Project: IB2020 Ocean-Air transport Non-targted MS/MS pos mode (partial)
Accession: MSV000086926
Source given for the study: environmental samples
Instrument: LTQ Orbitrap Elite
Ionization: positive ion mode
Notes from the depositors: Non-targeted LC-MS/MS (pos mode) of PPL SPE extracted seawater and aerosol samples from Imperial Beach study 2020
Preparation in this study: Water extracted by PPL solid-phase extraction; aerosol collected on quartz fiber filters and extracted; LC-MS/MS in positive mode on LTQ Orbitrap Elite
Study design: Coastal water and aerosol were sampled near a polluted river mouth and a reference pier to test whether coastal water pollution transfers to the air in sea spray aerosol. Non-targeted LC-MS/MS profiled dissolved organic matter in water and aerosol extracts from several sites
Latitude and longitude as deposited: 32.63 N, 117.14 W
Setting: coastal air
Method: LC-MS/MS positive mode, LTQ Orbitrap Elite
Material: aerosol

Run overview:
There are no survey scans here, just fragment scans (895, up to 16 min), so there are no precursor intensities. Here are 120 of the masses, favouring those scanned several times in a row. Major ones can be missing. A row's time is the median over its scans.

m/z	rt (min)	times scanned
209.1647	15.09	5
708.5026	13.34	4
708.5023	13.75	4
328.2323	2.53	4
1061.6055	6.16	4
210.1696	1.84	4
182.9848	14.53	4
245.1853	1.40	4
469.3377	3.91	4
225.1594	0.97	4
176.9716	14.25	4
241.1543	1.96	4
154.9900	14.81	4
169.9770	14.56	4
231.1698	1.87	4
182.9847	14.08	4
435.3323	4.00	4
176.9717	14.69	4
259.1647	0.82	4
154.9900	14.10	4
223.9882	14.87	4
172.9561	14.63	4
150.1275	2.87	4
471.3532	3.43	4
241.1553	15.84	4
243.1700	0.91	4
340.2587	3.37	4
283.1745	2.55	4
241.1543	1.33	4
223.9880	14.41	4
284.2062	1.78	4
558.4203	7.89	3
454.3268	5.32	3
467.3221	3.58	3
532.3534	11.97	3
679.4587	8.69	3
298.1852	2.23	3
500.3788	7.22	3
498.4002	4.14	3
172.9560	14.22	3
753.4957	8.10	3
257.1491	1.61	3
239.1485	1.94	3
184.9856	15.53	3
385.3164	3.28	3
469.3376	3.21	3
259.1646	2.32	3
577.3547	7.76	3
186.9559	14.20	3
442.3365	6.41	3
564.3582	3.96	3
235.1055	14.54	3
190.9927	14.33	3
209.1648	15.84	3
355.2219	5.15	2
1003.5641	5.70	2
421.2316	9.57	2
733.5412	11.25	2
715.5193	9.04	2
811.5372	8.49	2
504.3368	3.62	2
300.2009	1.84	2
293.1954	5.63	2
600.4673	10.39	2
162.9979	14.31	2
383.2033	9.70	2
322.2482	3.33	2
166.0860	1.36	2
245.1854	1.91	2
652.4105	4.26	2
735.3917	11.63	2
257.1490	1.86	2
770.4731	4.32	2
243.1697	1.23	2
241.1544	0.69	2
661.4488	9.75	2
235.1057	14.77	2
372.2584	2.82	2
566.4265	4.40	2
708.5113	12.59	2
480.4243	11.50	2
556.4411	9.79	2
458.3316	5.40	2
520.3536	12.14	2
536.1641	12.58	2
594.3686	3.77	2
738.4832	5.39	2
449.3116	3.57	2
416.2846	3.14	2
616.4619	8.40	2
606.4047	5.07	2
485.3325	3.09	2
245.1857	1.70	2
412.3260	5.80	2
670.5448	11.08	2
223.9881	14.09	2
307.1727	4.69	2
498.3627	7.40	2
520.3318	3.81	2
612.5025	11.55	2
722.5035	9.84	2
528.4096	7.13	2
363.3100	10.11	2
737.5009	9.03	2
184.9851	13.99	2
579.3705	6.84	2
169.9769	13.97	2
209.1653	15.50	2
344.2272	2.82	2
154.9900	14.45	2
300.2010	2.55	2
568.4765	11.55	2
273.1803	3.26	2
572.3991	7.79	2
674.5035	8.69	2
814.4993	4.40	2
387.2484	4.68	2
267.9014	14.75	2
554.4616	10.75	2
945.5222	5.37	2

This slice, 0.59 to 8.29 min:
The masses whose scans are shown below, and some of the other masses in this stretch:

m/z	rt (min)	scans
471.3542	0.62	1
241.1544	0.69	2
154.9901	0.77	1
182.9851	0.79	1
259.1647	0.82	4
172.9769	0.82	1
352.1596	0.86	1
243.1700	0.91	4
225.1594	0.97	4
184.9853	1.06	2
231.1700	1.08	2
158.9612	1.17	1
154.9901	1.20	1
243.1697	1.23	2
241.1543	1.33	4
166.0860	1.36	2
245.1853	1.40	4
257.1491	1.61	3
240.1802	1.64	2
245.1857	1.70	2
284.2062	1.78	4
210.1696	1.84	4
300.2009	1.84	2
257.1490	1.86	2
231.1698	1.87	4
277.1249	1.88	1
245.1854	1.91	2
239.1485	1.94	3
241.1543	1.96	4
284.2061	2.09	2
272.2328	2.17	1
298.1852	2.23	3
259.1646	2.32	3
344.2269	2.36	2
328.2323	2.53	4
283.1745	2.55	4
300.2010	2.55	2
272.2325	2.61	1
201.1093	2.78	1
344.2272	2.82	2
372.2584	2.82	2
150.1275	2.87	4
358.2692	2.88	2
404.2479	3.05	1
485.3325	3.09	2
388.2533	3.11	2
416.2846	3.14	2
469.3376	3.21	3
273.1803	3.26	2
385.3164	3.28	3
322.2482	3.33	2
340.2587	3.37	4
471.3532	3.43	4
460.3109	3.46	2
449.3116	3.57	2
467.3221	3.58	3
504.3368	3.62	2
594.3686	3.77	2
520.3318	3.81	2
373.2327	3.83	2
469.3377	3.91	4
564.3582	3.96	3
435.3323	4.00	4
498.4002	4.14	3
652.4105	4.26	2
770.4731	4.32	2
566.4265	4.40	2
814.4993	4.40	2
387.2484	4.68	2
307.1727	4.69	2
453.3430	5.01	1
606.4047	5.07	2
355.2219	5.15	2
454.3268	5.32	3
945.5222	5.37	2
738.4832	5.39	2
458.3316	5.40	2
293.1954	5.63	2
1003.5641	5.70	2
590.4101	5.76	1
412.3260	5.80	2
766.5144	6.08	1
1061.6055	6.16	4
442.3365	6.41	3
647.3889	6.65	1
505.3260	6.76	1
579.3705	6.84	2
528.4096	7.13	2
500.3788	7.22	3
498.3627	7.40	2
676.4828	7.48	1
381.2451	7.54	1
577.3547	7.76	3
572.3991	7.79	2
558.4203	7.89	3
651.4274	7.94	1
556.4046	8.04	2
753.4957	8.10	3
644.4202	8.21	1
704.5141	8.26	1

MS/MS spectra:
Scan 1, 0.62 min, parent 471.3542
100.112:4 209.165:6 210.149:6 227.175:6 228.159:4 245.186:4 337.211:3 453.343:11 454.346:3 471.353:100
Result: Tentatively NCCCCCCNC(=O)CCCCC(=O)NCCCCCCNC(=O)CCCCC(=O)O or a related isomer (C24H46N4O5, [M+H]+). (p = 0.52). Likely class: Fatty Acyls.
Candidates for C24H46N4O5 [M+H]+, with the chance of each:
42% NCCCCCCNC(=O)CCCCC(=O)NCCCCCCNC(=O)CCCCC(=O)O
58% something else
Peak assignments:
471.353 = precursor
453.343 = C24H45N4O4+ (loss of H2O)
245.186 = C12H25N2O3+
228.159 = C12H22NO3+
227.175 = C12H23N2O2+
210.149 = C12H20NO2+
209.165 = C12H21N2O+
100.112 = C6H14N+

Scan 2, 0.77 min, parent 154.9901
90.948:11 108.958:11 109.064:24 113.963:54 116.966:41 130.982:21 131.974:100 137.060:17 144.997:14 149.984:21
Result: Likely inorganic or metal-containing ion. (p = 0.80)

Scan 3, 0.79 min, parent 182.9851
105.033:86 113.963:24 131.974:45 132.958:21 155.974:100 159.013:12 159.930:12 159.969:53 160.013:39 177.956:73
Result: Likely inorganic or metal-containing ion. (p = 0.80)

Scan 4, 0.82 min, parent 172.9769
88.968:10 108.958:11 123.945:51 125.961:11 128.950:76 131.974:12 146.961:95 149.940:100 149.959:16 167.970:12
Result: Likely inorganic or metal-containing ion. (p = 0.80)

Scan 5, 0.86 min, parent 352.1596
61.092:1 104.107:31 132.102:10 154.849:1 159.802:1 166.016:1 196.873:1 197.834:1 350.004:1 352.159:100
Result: Fragments with one fitting formula: 132.102 C6H14NO2+, 104.107 C5H14NO+. Formula candidates: C14H26NO9+, score 0.36. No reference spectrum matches.

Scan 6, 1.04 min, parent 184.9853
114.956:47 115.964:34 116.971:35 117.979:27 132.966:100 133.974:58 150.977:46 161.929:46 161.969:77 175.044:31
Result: Likely inorganic or metal-containing ion. (p = 0.80)

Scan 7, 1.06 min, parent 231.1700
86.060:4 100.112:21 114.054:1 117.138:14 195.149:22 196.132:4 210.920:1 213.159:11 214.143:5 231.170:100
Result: Likely 5-(6-aminohexylamino)-5-oxopentanoic acid, NCCCCCCNC(=O)CCCC(=O)O (C11H22N2O3, [M+H]+). (p = 0.71). Likely class: Fatty Acyls.
Candidates for C11H22N2O3 [M+H]+, with the chance of each:
71% 5-(6-aminohexylamino)-5-oxopentanoic acid, NCCCCCCNC(=O)CCCC(=O)O
29% something else
Peak assignments:
231.170 = precursor
214.143 = C11H20NO3+ (loss of NH3)
213.159 = C11H21N2O2+ (loss of H2O)
196.132 = C11H18NO2+ (loss of H2O + NH3)
195.149 = C11H19N2O+ (loss of 2 H2O)
117.138 = C6H17N2+ from *NCCCCCCN
114.054 = C5H8NO2+
100.112 = C6H14N+ from *CCCCCCN
86.060 = C4H8NO+

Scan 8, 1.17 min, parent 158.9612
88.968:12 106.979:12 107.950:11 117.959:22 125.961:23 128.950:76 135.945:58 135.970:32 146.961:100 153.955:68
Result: Likely inorganic or metal-containing ion. (p = 0.80)

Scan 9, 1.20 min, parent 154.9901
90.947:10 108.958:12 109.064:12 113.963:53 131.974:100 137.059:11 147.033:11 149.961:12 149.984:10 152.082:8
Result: Likely inorganic or metal-containing ion. (p = 0.80)

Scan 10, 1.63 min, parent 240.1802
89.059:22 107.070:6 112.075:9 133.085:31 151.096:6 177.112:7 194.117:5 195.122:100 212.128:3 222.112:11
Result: Likely 3,6,9,12-Tetraoxatetradecan-1-ol, CCOCCOCCOCCOCCO (C10H22O5, [M+NH4]+). (p = 0.71). Likely class: Organooxygen compounds.
Candidates for C10H22O5 [M+NH4]+, with the chance of each:
71% 3,6,9,12-Tetraoxatetradecan-1-ol, CCOCCOCCOCCOCCO
29% something else
Peak assignments:
195.122 = C8H19O5+ (loss of C2H7N)
177.112 = C8H17O4+
151.096 = C6H15O4+ from *OCCOCCOCCO
107.070 = C4H11O3+ from *OCCOCCO
89.059 = C4H9O2+

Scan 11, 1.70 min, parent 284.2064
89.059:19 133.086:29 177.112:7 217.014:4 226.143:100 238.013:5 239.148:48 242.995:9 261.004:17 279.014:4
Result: Best ion formula, uncertain: C12H30NO6+.

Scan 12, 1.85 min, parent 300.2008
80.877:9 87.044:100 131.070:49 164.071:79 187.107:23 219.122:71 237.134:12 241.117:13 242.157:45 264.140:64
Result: Best ion formula, uncertain: C12H30NO7+. This ion alone may not settle the call.

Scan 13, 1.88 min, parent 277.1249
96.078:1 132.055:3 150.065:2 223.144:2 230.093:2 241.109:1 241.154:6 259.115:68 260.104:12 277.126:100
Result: Neutral losses: H2O to 259.115. Formula candidates: C16H21O2S+, score 0.30. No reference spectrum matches.

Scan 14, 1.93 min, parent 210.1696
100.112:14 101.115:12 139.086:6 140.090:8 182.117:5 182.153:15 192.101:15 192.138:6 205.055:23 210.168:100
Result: Formula: undetermined. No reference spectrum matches.

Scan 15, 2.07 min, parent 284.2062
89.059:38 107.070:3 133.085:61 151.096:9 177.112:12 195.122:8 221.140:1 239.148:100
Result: [M+NH4]+ of C12H26O6; best candidate, uncertain: 3,6,9,12,15-Pentaoxaheptadecan-1-ol, CCOCCOCCOCCOCCOCCO. (p = 0.54).
Candidates for C12H26O6 [M+NH4]+, with the chance of each:
54% 3,6,9,12,15-Pentaoxaheptadecan-1-ol, CCOCCOCCOCCOCCOCCO
46% something else
Peak assignments:
239.148 = C10H23O6+ (loss of C2H7N)
195.122 = C8H19O5+ (loss of C4H11NO)
151.096 = C6H15O4+
133.085 = C6H13O3+
89.059 = C4H9O2+

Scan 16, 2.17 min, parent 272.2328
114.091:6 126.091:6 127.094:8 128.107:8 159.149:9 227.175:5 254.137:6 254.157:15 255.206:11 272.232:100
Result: Best ion formula, uncertain: C14H30N3O2+.

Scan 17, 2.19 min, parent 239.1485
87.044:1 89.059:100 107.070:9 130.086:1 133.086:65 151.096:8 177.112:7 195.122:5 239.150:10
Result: [M+H]+ of C10H22O6; best candidate, uncertain: pentaethylene glycol, OCCOCCOCCOCCOCCO. (p = 0.50). Likely class: Organooxygen compounds.
Candidates for C10H22O6 [M+H]+, with the chance of each:
50% pentaethylene glycol, OCCOCCOCCOCCOCCO
50% something else
Peak assignments:
239.150 = precursor
195.122 = C8H19O5+ (loss of C2H4O)
177.112 = C8H17O4+ (loss of C2H6O2)
151.096 = C6H15O4+ (loss of C4H8O2)
133.086 = C6H13O3+
107.070 = C4H11O3+
89.059 = C4H9O2+

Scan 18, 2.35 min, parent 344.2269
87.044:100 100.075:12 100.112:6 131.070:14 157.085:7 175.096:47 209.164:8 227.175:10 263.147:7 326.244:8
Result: Likely heptaethylene glycol, OCCOCCOCCOCCOCCOCCOCCO (C14H30O8, [M+NH4]+). (p = 0.75). Likely class: Organooxygen compounds. A better scan would help confirm this.
Candidates for C14H30O8 [M+NH4]+, with the chance of each:
75% heptaethylene glycol, OCCOCCOCCOCCOCCOCCOCCO
25% something else
Peak assignments:
263.147 = C12H23O6+
175.096 = C8H15O4+
157.085 = C8H13O3+
131.070 = C6H11O3+
87.044 = C4H7O2+

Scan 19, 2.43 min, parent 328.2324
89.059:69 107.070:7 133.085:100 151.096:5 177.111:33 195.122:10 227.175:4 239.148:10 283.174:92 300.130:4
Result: C14H34NO7+; most likely C14H30O7 as [M+NH4]+. No structure assigned. (p = 0.90). Likely class: Organooxygen compounds.
Candidates for C14H30O7 [M+NH4]+, with the chance of each:
61% CCOCCOCCOCCOCCOCCOCCO
39% something else
Peak assignments:
283.174 = C12H27O7+ (loss of C2H7N)
239.148 = C10H23O6+ (loss of C4H11NO)
195.122 = C8H19O5+
177.111 = C8H17O4+
151.096 = C6H15O4+
133.085 = C6H13O3+
107.070 = C4H11O3+
89.059 = C4H9O2+

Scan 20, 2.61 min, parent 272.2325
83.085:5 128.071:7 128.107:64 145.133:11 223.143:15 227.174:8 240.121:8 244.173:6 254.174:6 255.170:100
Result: Best ion formula, uncertain: C14H30N3O2+. The call may need more than this one scan. Much of the strong signal is not assigned to this ion.

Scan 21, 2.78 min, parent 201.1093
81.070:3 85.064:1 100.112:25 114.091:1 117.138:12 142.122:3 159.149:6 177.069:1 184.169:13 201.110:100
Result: The ion is C8H18NaO4+. This ion alone may not settle the call.

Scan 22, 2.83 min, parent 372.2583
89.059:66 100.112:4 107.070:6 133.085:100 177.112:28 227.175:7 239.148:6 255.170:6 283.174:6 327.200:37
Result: C16H38NO8+; most likely C16H34O8 as [M+NH4]+. No structure assigned. (p = 0.86). Likely class: Organooxygen compounds.
Peak assignments:
327.200 = C14H31O8+ (loss of C2H7N)
283.174 = C12H27O7+ (loss of C4H11NO)
239.148 = C10H23O6+
177.112 = C8H17O4+
133.085 = C6H13O3+
107.070 = C4H11O3+
89.059 = C4H9O2+

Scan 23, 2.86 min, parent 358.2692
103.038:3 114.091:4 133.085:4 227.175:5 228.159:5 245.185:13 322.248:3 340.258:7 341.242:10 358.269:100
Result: Likely 6-[6-(6-aminohexanoylamino)hexanoylamino]hexanoic acid, NCCCCCC(=O)NCCCCCC(=O)NCCCCCC(=O)O (C18H35N3O4, [M+H]+). (p = 0.76).
Candidates for C18H35N3O4 [M+H]+, with the chance of each:
76% 6-[6-(6-aminohexanoylamino)hexanoylamino]hexanoic acid, NCCCCCC(=O)NCCCCCC(=O)NCCCCCC(=O)O
24% something else
Peak assignments:
358.269 = precursor
341.242 = C18H33N2O4+ (loss of NH3)
340.258 = C18H34N3O3+ (loss of H2O)
322.248 = C18H32N3O2+ (loss of 2 H2O)
245.185 = C12H25N2O3+ from *NCCCCCC(=O)NCCCCCC(=O)O
228.159 = C12H22NO3+ from *CCCCCC(=O)NCCCCCC(=O)O
227.175 = C12H23N2O2+ from *C(=O)CCCCCNC(=O)CCCCCN
114.091 = C6H12NO+ from *C(=O)CCCCCN
103.038 = C4H7O3+

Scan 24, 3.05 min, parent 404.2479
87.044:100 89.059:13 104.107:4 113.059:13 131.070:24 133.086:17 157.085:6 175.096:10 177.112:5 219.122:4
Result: Best ion formula, uncertain: C16H38NO10+. This ion alone may not settle the call. (p = 0.82).
Peak assignments:
177.112 = C8H17O4+
175.096 = C8H15O4+
157.085 = C8H13O3+
133.086 = C6H13O3+
131.070 = C6H11O3+
113.059 = C6H9O2+
104.107 = C5H14NO+
89.059 = C4H9O2+
87.044 = C4H7O2+

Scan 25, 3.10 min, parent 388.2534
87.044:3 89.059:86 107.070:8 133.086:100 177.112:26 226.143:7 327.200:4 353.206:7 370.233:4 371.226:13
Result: Likely Octaethylene glycol, OCCOCCOCCOCCOCCOCCOCCOCCO (C16H34O9, [M+NH4]+). (p = 0.88). Likely class: Organooxygen compounds.
Candidates for C16H34O9 [M+NH4]+, with the chance of each:
88% Octaethylene glycol, OCCOCCOCCOCCOCCOCCOCCOCCO
12% something else
Peak assignments:
327.200 = C14H31O8+ from *OCCOCCOCCOCCOCCOCCOCCO
177.112 = C8H17O4+ from *CCOCCOCCOCCO
133.086 = C6H13O3+ from *CCOCCOCCO
107.070 = C4H11O3+ from *OCCOCCO
89.059 = C4H9O2+ from *CCOCCO

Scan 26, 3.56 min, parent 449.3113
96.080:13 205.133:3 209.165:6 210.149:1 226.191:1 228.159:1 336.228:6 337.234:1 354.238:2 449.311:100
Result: Best ion formula, uncertain: C24H41N4O4+. (p = 0.81).
Peak assignments:
449.311 = precursor
354.238 = C18H32N3O4+ (loss of C6H9N)
336.228 = C18H30N3O3+
228.159 = C12H22NO3+
226.191 = C12H24N3O+
210.149 = C12H20NO2+
209.165 = C12H21N2O+
205.133 = C12H17N2O+
96.080 = C6H10N+

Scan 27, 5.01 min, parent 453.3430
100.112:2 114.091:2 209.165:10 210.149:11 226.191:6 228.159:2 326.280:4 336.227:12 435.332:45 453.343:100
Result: [M+H]+ of C24H44N4O4; best candidate, uncertain: O=C1CCCCC(=O)NCCCCCCNC(=O)CCCCC(=O)NCCCCCCN1. (p = 0.64). Likely class: Lactams.
Candidates for C24H44N4O4 [M+H]+, with the chance of each:
64% O=C1CCCCC(=O)NCCCCCCNC(=O)CCCCC(=O)NCCCCCCN1
8% O=C1CCCCCNC(=O)CCCCCNC(=O)CCCCCNC(=O)CCCCCN1
28% something else
Peak assignments:
453.343 = precursor
435.332 = C24H43N4O3+ (loss of H2O)
336.227 = C18H30N3O3+
326.280 = C18H36N3O2+
226.191 = C12H24N3O+
210.149 = C12H20NO2+
209.165 = C12H21N2O+
100.112 = C6H14N+

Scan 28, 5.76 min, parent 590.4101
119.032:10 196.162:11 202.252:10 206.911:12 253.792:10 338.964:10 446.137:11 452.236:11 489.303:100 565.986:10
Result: The ion is C27H60NO12+. A better scan would help confirm this.

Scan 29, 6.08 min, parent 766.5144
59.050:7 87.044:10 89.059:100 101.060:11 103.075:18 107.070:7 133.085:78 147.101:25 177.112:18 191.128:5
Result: C35H76NO16+; most likely C35H72O16 as [M+NH4]+. No structure assigned. (p = 0.83). Likely class: Organooxygen compounds.
Peak assignments:
191.128 = C9H19O4+
177.112 = C8H17O4+
147.101 = C7H15O3+
133.085 = C6H13O3+
107.070 = C4H11O3+
103.075 = C5H11O2+
101.060 = C5H9O2+
89.059 = C4H9O2+
87.044 = C4H7O2+
59.050 = C3H7O+

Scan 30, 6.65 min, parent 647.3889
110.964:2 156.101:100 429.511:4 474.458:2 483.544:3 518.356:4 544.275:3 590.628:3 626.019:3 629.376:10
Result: Formula candidates: C35H55N2O9+, score 0.65. Top candidate: [M+H]+ of C35H54N2O9. Under C35H55N2O9+: fragment formulas: 629.376 C35H53N2O8+, 156.101 C8H14NO2+. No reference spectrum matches.

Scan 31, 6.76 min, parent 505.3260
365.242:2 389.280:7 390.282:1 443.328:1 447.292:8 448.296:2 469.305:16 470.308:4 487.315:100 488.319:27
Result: C28H45N2O6+; most likely C28H44N2O6 as [M+H]+. No structure assigned. (p = 0.76).
Peak assignments:
487.315 = C28H43N2O5+ (loss of H2O)
469.305 = C28H41N2O4+ (loss of 2 H2O)
389.280 = C23H37N2O3+

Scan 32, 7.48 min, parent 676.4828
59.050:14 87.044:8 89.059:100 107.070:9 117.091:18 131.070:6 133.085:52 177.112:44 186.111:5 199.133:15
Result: [M+NH4]+ of C32H66O13; best candidate, uncertain: CCCCCCCCOCCOCCOCCOCCOCCOCCOCCOCCOCCOCCOCCOCCO. (p = 0.66). Likely class: Organooxygen compounds.
Candidates for C32H66O13 [M+NH4]+, with the chance of each:
66% CCCCCCCCOCCOCCOCCOCCOCCOCCOCCOCCOCCOCCOCCOCCO
34% something else
Peak assignments:
199.133 = C11H19O3+
177.112 = C8H17O4+
133.085 = C6H13O3+
131.070 = C6H11O3+
117.091 = C6H13O2+
107.070 = C4H11O3+
89.059 = C4H9O2+
87.044 = C4H7O2+
59.050 = C3H7O+

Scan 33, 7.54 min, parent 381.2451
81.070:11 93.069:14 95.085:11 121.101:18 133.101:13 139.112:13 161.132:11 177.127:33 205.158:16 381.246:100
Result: Formula candidates: C22H37O3S+, score 0.57. Under C22H37O3S+: assigned ions: 205.158 C14H21O+, 177.127 C12H17O+, 161.132 C12H17+, 139.112 C9H15O+, 133.101 C10H13+, 121.101 C9H13+, 95.085 C7H11+, 93.069 C7H9+, 81.070 C6H9+. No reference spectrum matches.

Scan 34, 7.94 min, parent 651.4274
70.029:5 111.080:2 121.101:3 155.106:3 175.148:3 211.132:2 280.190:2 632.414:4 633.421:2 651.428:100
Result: C31H64NaO12+; most likely C31H64O12 as [M+Na]+. No structure assigned. This ion alone may not settle the call. (p = 0.80).
Peak assignments:
651.428 = precursor
211.132 = C12H19O3+
175.148 = C13H19+
155.106 = C9H15O2+
121.101 = C9H13+
111.080 = C7H11O+

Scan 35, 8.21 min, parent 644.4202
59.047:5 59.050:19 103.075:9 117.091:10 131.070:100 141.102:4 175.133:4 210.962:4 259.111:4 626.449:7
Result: Best ion formula, uncertain: C30H62NO13+. (p = 0.59).
Peak assignments:
131.070 = C6H11O3+
117.091 = C6H13O2+
103.075 = C5H11O2+
59.050 = C3H7O+

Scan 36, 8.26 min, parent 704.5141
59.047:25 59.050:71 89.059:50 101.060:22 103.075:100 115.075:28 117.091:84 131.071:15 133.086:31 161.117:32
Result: Best ion formula, uncertain: C34H74NO13+. (p = 0.80).
Peak assignments:
161.117 = C8H17O3+
133.086 = C6H13O3+
131.071 = C6H11O3+
117.091 = C6H13O2+
115.075 = C6H11O2+
103.075 = C5H11O2+
101.060 = C5H9O2+
89.059 = C4H9O2+
59.050 = C3H7O+

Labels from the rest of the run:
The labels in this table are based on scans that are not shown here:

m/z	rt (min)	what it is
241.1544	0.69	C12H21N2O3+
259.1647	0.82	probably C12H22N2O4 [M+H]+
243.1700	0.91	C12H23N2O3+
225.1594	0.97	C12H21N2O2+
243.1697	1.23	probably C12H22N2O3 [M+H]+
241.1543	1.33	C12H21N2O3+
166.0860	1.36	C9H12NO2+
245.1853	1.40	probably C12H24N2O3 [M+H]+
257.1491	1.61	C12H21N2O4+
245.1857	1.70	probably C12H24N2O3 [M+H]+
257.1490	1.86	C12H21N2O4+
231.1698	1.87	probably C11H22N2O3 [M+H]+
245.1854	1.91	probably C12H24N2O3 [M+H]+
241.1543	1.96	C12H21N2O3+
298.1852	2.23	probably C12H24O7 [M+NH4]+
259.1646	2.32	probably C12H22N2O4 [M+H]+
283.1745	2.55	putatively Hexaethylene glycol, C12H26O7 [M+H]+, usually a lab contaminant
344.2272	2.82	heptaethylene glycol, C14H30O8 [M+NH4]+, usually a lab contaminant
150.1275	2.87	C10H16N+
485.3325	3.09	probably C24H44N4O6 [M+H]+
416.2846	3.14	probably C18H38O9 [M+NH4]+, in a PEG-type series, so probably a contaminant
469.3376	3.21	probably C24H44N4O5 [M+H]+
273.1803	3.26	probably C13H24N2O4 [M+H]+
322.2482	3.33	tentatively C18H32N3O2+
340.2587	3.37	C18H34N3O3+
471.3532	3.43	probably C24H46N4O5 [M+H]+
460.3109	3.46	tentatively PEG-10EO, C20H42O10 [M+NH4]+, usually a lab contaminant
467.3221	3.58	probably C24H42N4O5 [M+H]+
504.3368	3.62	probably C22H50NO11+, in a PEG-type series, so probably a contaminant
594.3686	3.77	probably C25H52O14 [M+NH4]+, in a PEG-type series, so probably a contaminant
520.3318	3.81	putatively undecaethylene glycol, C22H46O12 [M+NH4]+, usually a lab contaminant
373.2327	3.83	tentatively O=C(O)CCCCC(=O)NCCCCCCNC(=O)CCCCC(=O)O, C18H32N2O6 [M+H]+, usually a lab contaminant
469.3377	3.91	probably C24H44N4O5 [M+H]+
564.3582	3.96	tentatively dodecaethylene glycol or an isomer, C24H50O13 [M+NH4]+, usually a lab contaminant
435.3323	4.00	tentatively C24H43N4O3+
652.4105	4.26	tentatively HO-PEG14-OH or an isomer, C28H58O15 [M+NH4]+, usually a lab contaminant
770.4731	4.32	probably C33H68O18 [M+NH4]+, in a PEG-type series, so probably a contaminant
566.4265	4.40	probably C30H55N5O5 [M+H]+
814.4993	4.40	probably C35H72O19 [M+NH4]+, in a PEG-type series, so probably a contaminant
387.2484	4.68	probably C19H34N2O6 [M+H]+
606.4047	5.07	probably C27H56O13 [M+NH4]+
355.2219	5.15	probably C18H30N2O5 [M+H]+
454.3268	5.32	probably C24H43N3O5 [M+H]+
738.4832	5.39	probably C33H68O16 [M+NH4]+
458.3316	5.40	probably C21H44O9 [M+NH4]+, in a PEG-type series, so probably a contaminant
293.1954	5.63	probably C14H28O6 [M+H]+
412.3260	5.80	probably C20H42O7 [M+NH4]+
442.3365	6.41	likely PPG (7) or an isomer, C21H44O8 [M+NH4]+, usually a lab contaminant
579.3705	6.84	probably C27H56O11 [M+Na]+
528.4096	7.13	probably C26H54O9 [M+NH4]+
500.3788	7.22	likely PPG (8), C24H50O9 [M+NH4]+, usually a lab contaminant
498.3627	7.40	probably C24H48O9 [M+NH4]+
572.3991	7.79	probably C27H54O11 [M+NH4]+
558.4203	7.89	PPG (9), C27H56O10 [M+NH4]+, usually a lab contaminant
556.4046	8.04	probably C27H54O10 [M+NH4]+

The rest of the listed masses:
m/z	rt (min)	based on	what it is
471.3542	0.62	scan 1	tentatively NCCCCCCNC(=O)CCCCC(=O)NCCCCCCNC(=O)CCCCC(=O)O or an isomer, C24H46N4O5 [M+H]+, usually a lab contaminant
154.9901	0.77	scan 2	probably an inorganic or metal-containing ion
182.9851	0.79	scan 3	probably an inorganic or metal-containing ion
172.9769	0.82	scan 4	probably an inorganic or metal-containing ion
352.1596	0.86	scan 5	unknown
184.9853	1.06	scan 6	probably an inorganic or metal-containing ion
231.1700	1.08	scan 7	likely 5-(6-aminohexylamino)-5-oxopentanoic acid, C11H22N2O3 [M+H]+
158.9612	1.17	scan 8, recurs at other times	probably an inorganic or metal-containing ion (perhaps background, or a peak's tail)
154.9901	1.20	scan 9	probably an inorganic or metal-containing ion
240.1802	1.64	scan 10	likely 3,6,9,12-Tetraoxatetradecan-1-ol, C10H22O5 [M+NH4]+, usually a lab contaminant
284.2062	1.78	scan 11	tentatively C12H30NO6+, in a PEG-type series, so probably a contaminant
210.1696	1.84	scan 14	unknown
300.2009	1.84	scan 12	tentatively C12H30NO7+
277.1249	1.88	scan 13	unknown
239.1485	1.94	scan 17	tentatively pentaethylene glycol, C10H22O6 [M+H]+, usually a lab contaminant
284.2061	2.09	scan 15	tentatively 3,6,9,12,15-Pentaoxaheptadecan-1-ol, C12H26O6 [M+NH4]+, usually a lab contaminant
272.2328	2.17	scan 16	tentatively C14H30N3O2+
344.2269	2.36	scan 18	likely heptaethylene glycol, C14H30O8 [M+NH4]+, usually a lab contaminant
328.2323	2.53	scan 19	probably C14H30O7 [M+NH4]+, in a PEG-type series, so probably a contaminant
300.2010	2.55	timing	probably [M+NH4]+ of the molecule that gives 283.1745 (putatively Hexaethylene glycol), usually a lab contaminant
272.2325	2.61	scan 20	tentatively C14H30N3O2+ (the spectrum may be mixed)
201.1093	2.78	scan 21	probably C8H18NaO4+
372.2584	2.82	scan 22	probably C16H34O8 [M+NH4]+, in a PEG-type series, so probably a contaminant
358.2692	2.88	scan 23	likely 6-[6-(6-aminohexanoylamino)hexanoylamino]hexanoic acid, C18H35N3O4 [M+H]+, usually a lab contaminant
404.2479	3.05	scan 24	tentatively C16H38NO10+
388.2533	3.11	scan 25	likely Octaethylene glycol, C16H34O9 [M+NH4]+, usually a lab contaminant
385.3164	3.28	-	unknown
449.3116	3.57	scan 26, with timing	probably [M+H-H2O]+ of the molecule that gives 467.3221 (C24H42N4O5)
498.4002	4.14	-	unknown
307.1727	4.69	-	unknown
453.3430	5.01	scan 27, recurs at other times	tentatively O=C1CCCCC(=O)NCCCCCCNC(=O)CCCCC(=O)NCCCCCCN1, C24H44N4O4 [M+H]+, usually a lab contaminant (perhaps background, or a peak's tail)
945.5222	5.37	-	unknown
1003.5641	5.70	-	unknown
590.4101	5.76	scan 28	probably C27H60NO12+, in a PEG-type series, so probably a contaminant
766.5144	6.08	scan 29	probably C35H72O16 [M+NH4]+, in a PEG-type series, so probably a contaminant
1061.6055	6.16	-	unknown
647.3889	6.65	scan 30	unknown
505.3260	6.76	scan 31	probably C28H44N2O6 [M+H]+
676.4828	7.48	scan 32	tentatively CCCCCCCCOCCOCCOCCOCCOCCOCCOCCOCCOCCOCCOCCOCCO, C32H66O13 [M+NH4]+, usually a lab contaminant
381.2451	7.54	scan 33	unknown
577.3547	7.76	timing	probably [M+Na]+ of the molecule that gives 572.3991 (C27H54O11)
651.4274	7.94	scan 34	probably C31H64O12 [M+Na]+
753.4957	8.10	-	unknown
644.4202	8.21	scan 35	tentatively C30H62NO13+
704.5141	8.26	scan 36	tentatively C34H74NO13+

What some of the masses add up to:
- At 2.55 min, 2 masses probably come from one molecule, putatively Hexaethylene glycol (C12H26O7), usually a lab contaminant: 283.1745 [M+H]+ and 300.2010 [M+NH4]+.
- At 3.58 min, 2 masses probably come from one molecule, C24H42N4O5: 467.3221 [M+H]+ and 449.3116 [M+H-H2O]+.
- At 7.79 min, 2 masses probably come from one molecule, C27H54O11: 572.3991 [M+NH4]+ and 577.3547 [M+Na]+.